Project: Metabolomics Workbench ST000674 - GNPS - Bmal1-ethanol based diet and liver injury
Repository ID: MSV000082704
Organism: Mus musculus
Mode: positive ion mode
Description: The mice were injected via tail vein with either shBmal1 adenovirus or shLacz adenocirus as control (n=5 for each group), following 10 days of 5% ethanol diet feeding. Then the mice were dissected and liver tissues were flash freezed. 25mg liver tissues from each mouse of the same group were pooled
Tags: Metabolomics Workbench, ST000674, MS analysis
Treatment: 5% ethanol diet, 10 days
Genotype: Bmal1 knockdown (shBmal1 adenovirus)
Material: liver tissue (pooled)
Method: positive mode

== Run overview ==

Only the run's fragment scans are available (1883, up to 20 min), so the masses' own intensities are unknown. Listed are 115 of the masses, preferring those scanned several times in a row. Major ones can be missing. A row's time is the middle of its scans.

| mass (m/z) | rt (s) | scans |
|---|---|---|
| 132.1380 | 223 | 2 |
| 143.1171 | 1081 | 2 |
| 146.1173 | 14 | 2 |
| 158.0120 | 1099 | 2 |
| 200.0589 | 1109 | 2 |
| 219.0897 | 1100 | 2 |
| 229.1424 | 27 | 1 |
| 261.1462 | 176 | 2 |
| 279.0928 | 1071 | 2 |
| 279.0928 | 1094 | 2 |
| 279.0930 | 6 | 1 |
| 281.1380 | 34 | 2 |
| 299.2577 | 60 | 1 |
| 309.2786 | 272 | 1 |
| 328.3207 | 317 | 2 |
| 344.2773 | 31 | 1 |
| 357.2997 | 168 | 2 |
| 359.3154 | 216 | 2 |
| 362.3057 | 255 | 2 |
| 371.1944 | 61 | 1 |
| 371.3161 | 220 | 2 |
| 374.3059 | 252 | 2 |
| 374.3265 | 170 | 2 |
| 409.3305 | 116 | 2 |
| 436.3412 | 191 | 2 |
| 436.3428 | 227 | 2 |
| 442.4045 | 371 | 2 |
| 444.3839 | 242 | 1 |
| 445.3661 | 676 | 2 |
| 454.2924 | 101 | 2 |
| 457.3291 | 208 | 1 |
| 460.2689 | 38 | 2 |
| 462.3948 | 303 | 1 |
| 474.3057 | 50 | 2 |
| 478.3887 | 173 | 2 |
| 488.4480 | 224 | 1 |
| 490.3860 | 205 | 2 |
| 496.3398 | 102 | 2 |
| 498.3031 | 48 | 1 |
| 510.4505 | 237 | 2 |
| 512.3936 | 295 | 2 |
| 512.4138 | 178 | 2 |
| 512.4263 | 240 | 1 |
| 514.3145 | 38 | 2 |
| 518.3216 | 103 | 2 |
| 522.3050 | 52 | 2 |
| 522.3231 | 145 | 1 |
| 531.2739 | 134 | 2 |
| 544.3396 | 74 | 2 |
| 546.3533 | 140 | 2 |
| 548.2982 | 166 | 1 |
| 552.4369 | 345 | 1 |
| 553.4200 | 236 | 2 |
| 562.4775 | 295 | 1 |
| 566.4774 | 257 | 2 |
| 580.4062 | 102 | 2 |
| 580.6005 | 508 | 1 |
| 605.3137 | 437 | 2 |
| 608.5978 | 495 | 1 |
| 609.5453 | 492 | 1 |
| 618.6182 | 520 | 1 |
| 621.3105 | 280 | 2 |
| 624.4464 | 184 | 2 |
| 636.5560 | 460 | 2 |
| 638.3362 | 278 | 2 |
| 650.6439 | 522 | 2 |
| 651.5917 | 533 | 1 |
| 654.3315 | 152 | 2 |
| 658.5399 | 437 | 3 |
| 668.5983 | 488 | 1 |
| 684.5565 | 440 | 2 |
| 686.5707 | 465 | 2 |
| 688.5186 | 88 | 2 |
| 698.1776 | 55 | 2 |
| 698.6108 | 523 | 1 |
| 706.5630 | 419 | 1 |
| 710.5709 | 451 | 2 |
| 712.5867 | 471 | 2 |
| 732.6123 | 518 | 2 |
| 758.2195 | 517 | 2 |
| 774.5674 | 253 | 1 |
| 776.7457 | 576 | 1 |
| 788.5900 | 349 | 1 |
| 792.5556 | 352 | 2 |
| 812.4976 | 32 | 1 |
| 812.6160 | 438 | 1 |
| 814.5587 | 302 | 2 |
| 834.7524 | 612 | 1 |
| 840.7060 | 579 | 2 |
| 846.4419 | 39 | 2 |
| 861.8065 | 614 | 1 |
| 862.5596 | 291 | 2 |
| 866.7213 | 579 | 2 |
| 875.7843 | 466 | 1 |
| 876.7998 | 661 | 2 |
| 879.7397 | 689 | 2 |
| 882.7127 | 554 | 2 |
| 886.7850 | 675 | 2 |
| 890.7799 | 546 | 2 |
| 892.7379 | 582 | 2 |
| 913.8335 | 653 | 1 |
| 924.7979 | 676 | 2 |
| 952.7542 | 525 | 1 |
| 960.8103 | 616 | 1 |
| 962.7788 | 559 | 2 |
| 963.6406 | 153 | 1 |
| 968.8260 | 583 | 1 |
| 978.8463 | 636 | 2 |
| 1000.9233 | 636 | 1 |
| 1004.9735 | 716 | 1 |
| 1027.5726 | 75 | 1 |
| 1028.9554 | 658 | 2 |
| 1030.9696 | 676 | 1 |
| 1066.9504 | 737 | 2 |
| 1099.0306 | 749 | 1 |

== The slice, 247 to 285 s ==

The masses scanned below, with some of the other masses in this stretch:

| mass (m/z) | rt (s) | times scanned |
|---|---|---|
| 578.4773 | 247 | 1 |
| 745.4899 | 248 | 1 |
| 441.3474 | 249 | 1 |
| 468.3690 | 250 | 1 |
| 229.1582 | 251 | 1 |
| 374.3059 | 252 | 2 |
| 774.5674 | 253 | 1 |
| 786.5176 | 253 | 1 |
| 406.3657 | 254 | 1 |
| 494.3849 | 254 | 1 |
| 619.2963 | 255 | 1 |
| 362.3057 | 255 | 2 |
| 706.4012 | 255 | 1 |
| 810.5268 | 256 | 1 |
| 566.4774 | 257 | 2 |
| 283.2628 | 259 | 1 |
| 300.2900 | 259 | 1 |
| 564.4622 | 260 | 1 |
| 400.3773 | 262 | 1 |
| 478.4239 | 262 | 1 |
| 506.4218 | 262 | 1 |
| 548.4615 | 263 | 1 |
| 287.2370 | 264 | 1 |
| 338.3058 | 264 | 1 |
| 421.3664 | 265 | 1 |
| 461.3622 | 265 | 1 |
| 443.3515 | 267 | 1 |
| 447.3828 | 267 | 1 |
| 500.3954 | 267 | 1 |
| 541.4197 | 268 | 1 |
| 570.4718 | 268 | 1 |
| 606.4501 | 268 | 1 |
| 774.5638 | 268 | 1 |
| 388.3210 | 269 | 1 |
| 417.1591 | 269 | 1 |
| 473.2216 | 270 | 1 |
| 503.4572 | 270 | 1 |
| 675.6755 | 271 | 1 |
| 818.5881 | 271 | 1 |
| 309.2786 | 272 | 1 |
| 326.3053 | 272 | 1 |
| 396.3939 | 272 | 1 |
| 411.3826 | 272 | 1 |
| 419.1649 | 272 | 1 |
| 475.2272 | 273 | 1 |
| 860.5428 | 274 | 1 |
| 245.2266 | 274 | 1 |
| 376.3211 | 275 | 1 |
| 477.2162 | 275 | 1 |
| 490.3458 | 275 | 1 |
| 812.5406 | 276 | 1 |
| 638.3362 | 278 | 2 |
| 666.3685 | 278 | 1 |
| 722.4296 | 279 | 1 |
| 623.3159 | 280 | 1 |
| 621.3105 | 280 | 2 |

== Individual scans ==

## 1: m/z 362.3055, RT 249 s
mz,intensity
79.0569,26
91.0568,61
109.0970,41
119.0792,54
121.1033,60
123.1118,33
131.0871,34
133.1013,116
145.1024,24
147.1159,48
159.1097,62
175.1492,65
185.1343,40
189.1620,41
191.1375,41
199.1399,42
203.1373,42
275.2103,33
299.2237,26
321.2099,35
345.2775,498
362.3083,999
Candidate ion formulas, none certain: C23H40NO2+ 0.64. Top candidate: [M+H]+ of C23H39NO2. Under C23H40NO2+: assigned ions: 345.2775 C23H37O2+, 175.1492 C13H19+, 133.1013 C10H13+.

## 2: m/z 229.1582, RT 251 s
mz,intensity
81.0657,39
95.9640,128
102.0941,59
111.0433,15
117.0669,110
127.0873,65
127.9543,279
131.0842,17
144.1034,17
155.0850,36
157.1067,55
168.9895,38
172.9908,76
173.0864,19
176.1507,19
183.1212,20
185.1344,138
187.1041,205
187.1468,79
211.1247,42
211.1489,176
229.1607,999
Losses from the precursor: H2O to 211.1489, C2H2O to 187.1468. Fragments with one fitting formula: 155.0850 C12H11+.

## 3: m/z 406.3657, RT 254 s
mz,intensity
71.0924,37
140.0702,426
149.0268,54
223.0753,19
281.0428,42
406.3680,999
Candidate ion formulas, none certain: C26H48NO2+ 0.36.

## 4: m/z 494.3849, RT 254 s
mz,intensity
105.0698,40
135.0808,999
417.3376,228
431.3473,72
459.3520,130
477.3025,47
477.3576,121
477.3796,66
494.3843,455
Losses from the precursor: NH3 to 477.3576. Fragments with one fitting formula: 135.0808 C9H11O+.

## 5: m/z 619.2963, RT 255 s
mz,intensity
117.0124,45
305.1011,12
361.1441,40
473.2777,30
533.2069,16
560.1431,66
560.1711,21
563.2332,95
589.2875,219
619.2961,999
Losses from the precursor: CH2O to 589.2875, C4H8 to 563.2332.

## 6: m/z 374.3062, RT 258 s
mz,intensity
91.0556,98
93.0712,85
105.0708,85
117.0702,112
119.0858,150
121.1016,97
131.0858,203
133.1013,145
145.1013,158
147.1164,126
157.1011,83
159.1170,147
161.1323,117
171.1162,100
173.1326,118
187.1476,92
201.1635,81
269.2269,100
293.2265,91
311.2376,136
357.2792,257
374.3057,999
Best ion formula, uncertain: C24H40NO2+.
Peak assignments:
m/z 374.3057 C24H40NO2+ (precursor)
m/z 357.2792 C24H37O2+
m/z 311.2376 C22H31O+
m/z 293.2265 C22H29+
m/z 269.2269 C20H29+
m/z 201.1635 C15H21+
m/z 187.1476 C14H19+
m/z 173.1326 C13H17+
m/z 171.1162 C13H15+
m/z 161.1323 C12H17+
m/z 159.1170 C12H15+
m/z 157.1011 C12H13+
m/z 147.1164 C11H15+
m/z 145.1013 C11H13+
m/z 133.1013 C10H13+
m/z 131.0858 C10H11+
m/z 121.1016 C9H13+
m/z 119.0858 C9H11+
m/z 117.0702 C9H9+
m/z 105.0708 C8H9+

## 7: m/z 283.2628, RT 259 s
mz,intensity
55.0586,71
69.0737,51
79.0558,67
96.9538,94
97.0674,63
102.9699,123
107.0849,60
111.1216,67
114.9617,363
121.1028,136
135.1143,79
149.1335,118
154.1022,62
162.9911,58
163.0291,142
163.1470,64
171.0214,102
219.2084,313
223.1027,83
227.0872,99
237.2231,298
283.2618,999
Best ion formula, uncertain: C18H35O2+.

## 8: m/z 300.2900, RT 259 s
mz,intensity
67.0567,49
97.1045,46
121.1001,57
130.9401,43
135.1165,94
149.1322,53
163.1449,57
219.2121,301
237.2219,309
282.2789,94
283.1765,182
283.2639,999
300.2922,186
Best ion formula, uncertain: C18H38NO2+. This ion alone may not settle the call.
Peak assignments:
m/z 300.2922 C18H38NO2+ (precursor)
m/z 283.2639 C18H35O2+
m/z 282.2789 C18H36NO+
m/z 237.2219 C16H29O+
m/z 149.1322 C11H17+
m/z 135.1165 C10H15+

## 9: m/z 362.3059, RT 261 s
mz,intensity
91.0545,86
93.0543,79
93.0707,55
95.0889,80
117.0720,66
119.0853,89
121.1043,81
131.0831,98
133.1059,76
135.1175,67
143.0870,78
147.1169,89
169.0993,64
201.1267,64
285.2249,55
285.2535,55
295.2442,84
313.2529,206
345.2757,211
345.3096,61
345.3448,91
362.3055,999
Ion formula C23H40NO2+; adduct and structure open.

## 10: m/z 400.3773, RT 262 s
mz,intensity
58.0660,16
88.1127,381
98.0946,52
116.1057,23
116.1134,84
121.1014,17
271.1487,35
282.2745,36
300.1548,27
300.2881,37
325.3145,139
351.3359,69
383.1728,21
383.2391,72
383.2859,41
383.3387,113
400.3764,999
Ion formula C24H50NO3+; adduct and structure open. A better scan would help confirm this.

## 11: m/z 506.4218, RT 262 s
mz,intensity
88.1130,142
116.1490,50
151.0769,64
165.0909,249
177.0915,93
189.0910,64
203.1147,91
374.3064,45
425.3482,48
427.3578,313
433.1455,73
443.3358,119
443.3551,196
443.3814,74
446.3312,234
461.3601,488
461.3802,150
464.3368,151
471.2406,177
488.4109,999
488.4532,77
Losses from the precursor: H2O to 488.4109. Candidate ion formulas, none certain: C31H56NO4+ 0.88. Top candidate: [M+H]+ of C31H55NO4. Under C31H56NO4+: assigned ions: 488.4109 C31H54NO3+, 461.3601 C29H49O4+, 427.3578 C29H47O2+, 374.3064 C24H40NO2+, 189.0910 C12H13O2+, 177.0915 C11H13O2+, 165.0909 C10H13O2+, 88.1130 C5H14N+.

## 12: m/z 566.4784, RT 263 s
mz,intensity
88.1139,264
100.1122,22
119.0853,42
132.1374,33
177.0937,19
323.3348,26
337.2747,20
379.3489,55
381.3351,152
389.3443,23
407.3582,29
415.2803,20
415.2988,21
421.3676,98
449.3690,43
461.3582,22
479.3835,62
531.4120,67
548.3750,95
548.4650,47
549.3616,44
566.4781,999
Best ion formula, uncertain: C34H64NO5+.

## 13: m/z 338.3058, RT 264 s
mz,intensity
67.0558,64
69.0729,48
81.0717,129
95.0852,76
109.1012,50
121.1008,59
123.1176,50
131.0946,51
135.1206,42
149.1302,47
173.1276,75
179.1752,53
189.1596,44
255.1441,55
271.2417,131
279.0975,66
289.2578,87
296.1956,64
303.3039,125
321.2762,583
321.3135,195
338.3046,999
Ion formula C21H40NO2+; adduct and structure open.

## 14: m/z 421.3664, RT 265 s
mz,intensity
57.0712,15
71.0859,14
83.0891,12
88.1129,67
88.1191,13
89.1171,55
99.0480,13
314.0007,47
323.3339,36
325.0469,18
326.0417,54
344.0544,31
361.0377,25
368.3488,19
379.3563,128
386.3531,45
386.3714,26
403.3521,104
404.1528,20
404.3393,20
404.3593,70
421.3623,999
Losses from the precursor: NH3 to 404.3393, C2H2O to 379.3563. Fragments with one fitting formula: 88.1129 C5H14N+, 71.0859 C5H11+.

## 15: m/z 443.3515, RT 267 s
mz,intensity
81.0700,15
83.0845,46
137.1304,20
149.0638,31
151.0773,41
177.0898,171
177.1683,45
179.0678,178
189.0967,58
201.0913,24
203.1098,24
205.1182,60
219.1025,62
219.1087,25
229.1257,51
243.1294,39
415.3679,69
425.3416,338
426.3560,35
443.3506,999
Best ion formula, uncertain: C29H47O3+.

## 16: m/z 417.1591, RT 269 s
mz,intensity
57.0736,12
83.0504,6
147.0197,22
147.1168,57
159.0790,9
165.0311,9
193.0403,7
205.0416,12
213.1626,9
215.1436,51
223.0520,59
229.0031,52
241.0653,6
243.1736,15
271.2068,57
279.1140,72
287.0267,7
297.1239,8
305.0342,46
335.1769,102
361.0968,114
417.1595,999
Tentatively CC(C)(C)c1ccc(OP2OCC3(COP(O)OC3)CO2)c(C(C)(C)C)c1 (C19H30O6P2, [M+H]+). A better scan would help confirm this.
Ranked candidates for C19H30O6P2 [M+H]+:
CC(C)(C)c1ccc(OP2OCC3(COP(O)OC3)CO2)c(C(C)(C)C)c1 (0.61)
something else (0.39)
Peak assignments:
m/z 417.1595 C19H31O6P2+ (precursor)
m/z 361.0968 C15H23O6P2+
m/z 335.1769 C19H28O3P+
m/z 305.0342 C11H15O6P2+
m/z 279.1140 C15H20O3P+
m/z 243.1736 C17H23O+
m/z 229.0031 C5H11O6P2+
m/z 223.0520 C11H12O3P+
m/z 215.1436 C15H19O+
m/z 213.1626 C16H21+
m/z 147.1168 C11H15+
m/z 147.0197 C5H8O3P+

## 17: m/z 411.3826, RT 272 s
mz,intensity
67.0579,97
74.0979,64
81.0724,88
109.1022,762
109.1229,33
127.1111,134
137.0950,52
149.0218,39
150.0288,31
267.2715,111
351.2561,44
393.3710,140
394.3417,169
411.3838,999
Ion formula C26H51O3+; adduct and structure open. A better scan would help confirm this.
Peak assignments:
m/z 411.3838 C26H51O3+ (precursor)
m/z 393.3710 C26H49O2+
m/z 127.1111 C8H15O+
m/z 109.1022 C8H13+

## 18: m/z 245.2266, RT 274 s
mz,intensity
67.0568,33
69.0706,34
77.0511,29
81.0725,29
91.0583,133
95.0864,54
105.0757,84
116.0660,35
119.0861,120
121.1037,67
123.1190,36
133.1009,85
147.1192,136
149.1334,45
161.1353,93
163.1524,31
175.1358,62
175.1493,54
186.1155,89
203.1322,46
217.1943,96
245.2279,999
Best ion formula, uncertain: C18H29+.

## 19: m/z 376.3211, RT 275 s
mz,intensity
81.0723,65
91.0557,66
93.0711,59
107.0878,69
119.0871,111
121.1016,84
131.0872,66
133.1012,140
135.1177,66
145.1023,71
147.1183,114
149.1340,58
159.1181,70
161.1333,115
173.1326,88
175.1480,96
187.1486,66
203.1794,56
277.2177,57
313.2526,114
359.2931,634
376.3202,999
Ion formula C24H42NO2+; adduct and structure open.
Peak assignments:
m/z 376.3202 C24H42NO2+ (precursor)
m/z 359.2931 C24H39O2+
m/z 313.2526 C22H33O+
m/z 277.2177 C18H29O2+
m/z 203.1794 C15H23+
m/z 187.1486 C14H19+
m/z 175.1480 C13H19+
m/z 173.1326 C13H17+
m/z 161.1333 C12H17+
m/z 135.1177 C10H15+
m/z 133.1012 C10H13+
m/z 121.1016 C9H13+

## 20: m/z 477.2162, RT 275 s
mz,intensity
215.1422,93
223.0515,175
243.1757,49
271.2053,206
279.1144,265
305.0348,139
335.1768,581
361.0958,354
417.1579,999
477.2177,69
Candidate ion formulas, none certain: C31H29N2O3+ 0.31.

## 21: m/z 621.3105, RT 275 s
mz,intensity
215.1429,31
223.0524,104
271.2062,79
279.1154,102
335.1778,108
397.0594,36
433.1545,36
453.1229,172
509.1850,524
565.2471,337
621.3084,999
C33H51O7P2+; most likely C33H50O7P2 as [M+H]+. No structure assigned. Class: Benzene and substituted derivatives.
Peak assignments:
m/z 621.3084 C33H51O7P2+ (precursor)
m/z 565.2471 C29H43O7P2+
m/z 509.1850 C25H35O7P2+
m/z 453.1229 C21H27O7P2+
m/z 433.1545 C19H31O7P2+
m/z 397.0594 C17H19O7P2+
m/z 271.2062 C19H27O+
m/z 223.0524 C11H12O3P+
m/z 215.1429 C15H19O+

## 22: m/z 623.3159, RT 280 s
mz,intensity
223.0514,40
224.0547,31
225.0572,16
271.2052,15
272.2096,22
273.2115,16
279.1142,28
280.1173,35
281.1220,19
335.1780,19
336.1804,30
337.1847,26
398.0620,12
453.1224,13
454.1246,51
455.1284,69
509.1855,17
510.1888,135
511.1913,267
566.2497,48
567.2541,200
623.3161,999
Best ion formula, uncertain: C33H51O7P2+. The selected precursor is its M+2 isotope peak.

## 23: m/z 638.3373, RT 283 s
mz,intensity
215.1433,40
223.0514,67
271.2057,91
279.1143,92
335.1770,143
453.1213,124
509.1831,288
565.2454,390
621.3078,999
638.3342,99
Elutes with scan 21, and together they fit one molecule, C33H50O7P2, as [M+H]+ there and [M+NH4]+ here. The ion is then C33H54NO7P2+.
Ranked candidates for C33H50O7P2 [M+NH4]+:
CC(C)(C)c1ccc(OP2OCC3(CO2)COP(=O)(Oc2ccc(C(C)(C)C)cc2C(C)(C)C)OC3)c(C(C)(C)C)c1 (0.39)
something else (0.61)
Peak assignments:
m/z 638.3342 C33H54NO7P2+ (precursor)
m/z 621.3078 C33H51O7P2+
m/z 565.2454 C29H43O7P2+
m/z 509.1831 C25H35O7P2+
m/z 453.1213 C21H27O7P2+
m/z 335.1770 C19H28O3P+
m/z 279.1143 C15H20O3P+
m/z 271.2057 C19H27O+
m/z 223.0514 C11H12O3P+
m/z 215.1433 C15H19O+

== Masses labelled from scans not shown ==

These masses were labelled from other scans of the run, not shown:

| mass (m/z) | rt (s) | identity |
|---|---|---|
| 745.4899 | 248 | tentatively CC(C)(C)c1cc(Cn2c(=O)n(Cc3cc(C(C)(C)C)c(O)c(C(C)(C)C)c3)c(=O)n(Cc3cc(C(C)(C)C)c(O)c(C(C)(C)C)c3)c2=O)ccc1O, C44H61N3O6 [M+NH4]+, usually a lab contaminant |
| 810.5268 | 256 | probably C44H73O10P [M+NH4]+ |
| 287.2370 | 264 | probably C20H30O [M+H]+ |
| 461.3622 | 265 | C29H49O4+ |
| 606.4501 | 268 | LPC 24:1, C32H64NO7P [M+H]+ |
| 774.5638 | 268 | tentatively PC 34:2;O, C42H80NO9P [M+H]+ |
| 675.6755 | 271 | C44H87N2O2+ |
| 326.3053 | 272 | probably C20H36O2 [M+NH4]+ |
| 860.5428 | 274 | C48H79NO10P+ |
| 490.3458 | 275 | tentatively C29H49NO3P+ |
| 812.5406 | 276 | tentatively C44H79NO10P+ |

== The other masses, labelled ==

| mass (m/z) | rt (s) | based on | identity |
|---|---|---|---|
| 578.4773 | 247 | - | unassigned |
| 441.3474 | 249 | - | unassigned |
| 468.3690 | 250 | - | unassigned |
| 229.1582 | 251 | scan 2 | unassigned |
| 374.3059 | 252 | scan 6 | tentatively C24H40NO2+ |
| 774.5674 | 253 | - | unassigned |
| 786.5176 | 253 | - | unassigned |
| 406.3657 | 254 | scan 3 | unassigned |
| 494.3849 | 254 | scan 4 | unassigned |
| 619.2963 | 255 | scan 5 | unassigned |
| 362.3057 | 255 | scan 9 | probably C23H40NO2+ |
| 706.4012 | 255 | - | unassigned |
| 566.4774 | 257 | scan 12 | tentatively C34H64NO5+ |
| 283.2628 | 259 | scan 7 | tentatively C18H35O2+ |
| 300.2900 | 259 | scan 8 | tentatively C18H38NO2+ |
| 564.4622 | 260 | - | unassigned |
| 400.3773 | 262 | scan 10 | probably C24H50NO3+ |
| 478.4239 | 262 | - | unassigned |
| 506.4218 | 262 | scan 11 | unassigned |
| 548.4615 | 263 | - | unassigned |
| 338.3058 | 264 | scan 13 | probably C21H40NO2+ |
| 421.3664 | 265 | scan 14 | unassigned |
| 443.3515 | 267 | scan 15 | tentatively C29H47O3+ |
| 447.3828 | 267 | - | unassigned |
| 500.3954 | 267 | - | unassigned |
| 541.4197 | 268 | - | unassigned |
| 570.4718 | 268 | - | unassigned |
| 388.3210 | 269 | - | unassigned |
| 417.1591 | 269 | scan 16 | tentatively CC(C)(C)c1ccc(OP2OCC3(COP(O)OC3)CO2)c(C(C)(C)C)c1, C19H30O6P2 [M+H]+, usually a lab contaminant |
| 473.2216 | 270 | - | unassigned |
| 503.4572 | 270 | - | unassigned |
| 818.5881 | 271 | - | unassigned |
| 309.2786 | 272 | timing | probably [M+H]+ of the molecule that gives 326.3053 (C20H36O2) |
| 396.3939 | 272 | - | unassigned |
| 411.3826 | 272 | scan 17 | probably C26H51O3+ |
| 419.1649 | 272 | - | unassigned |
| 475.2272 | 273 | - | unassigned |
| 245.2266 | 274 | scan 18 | tentatively C18H29+ |
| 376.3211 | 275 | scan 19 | C24H42NO2+ |
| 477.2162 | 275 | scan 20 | unassigned |
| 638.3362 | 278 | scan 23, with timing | probably [M+NH4]+ of the molecule that gives 621.3105 (C33H50O7P2) |
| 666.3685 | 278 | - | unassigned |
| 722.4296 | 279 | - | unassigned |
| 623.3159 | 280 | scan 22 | perhaps an isotope peak of C33H51O7P2+ |
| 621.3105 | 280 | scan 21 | probably C33H50O7P2 [M+H]+ |

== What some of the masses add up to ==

- At 272 s, 2 masses probably come from one molecule, C20H36O2: 326.3053 [M+NH4]+ and 309.2786 [M+H]+.
- At 280 s, 2 masses probably come from one molecule, C33H50O7P2: 621.3105 [M+H]+ and 638.3362 [M+NH4]+.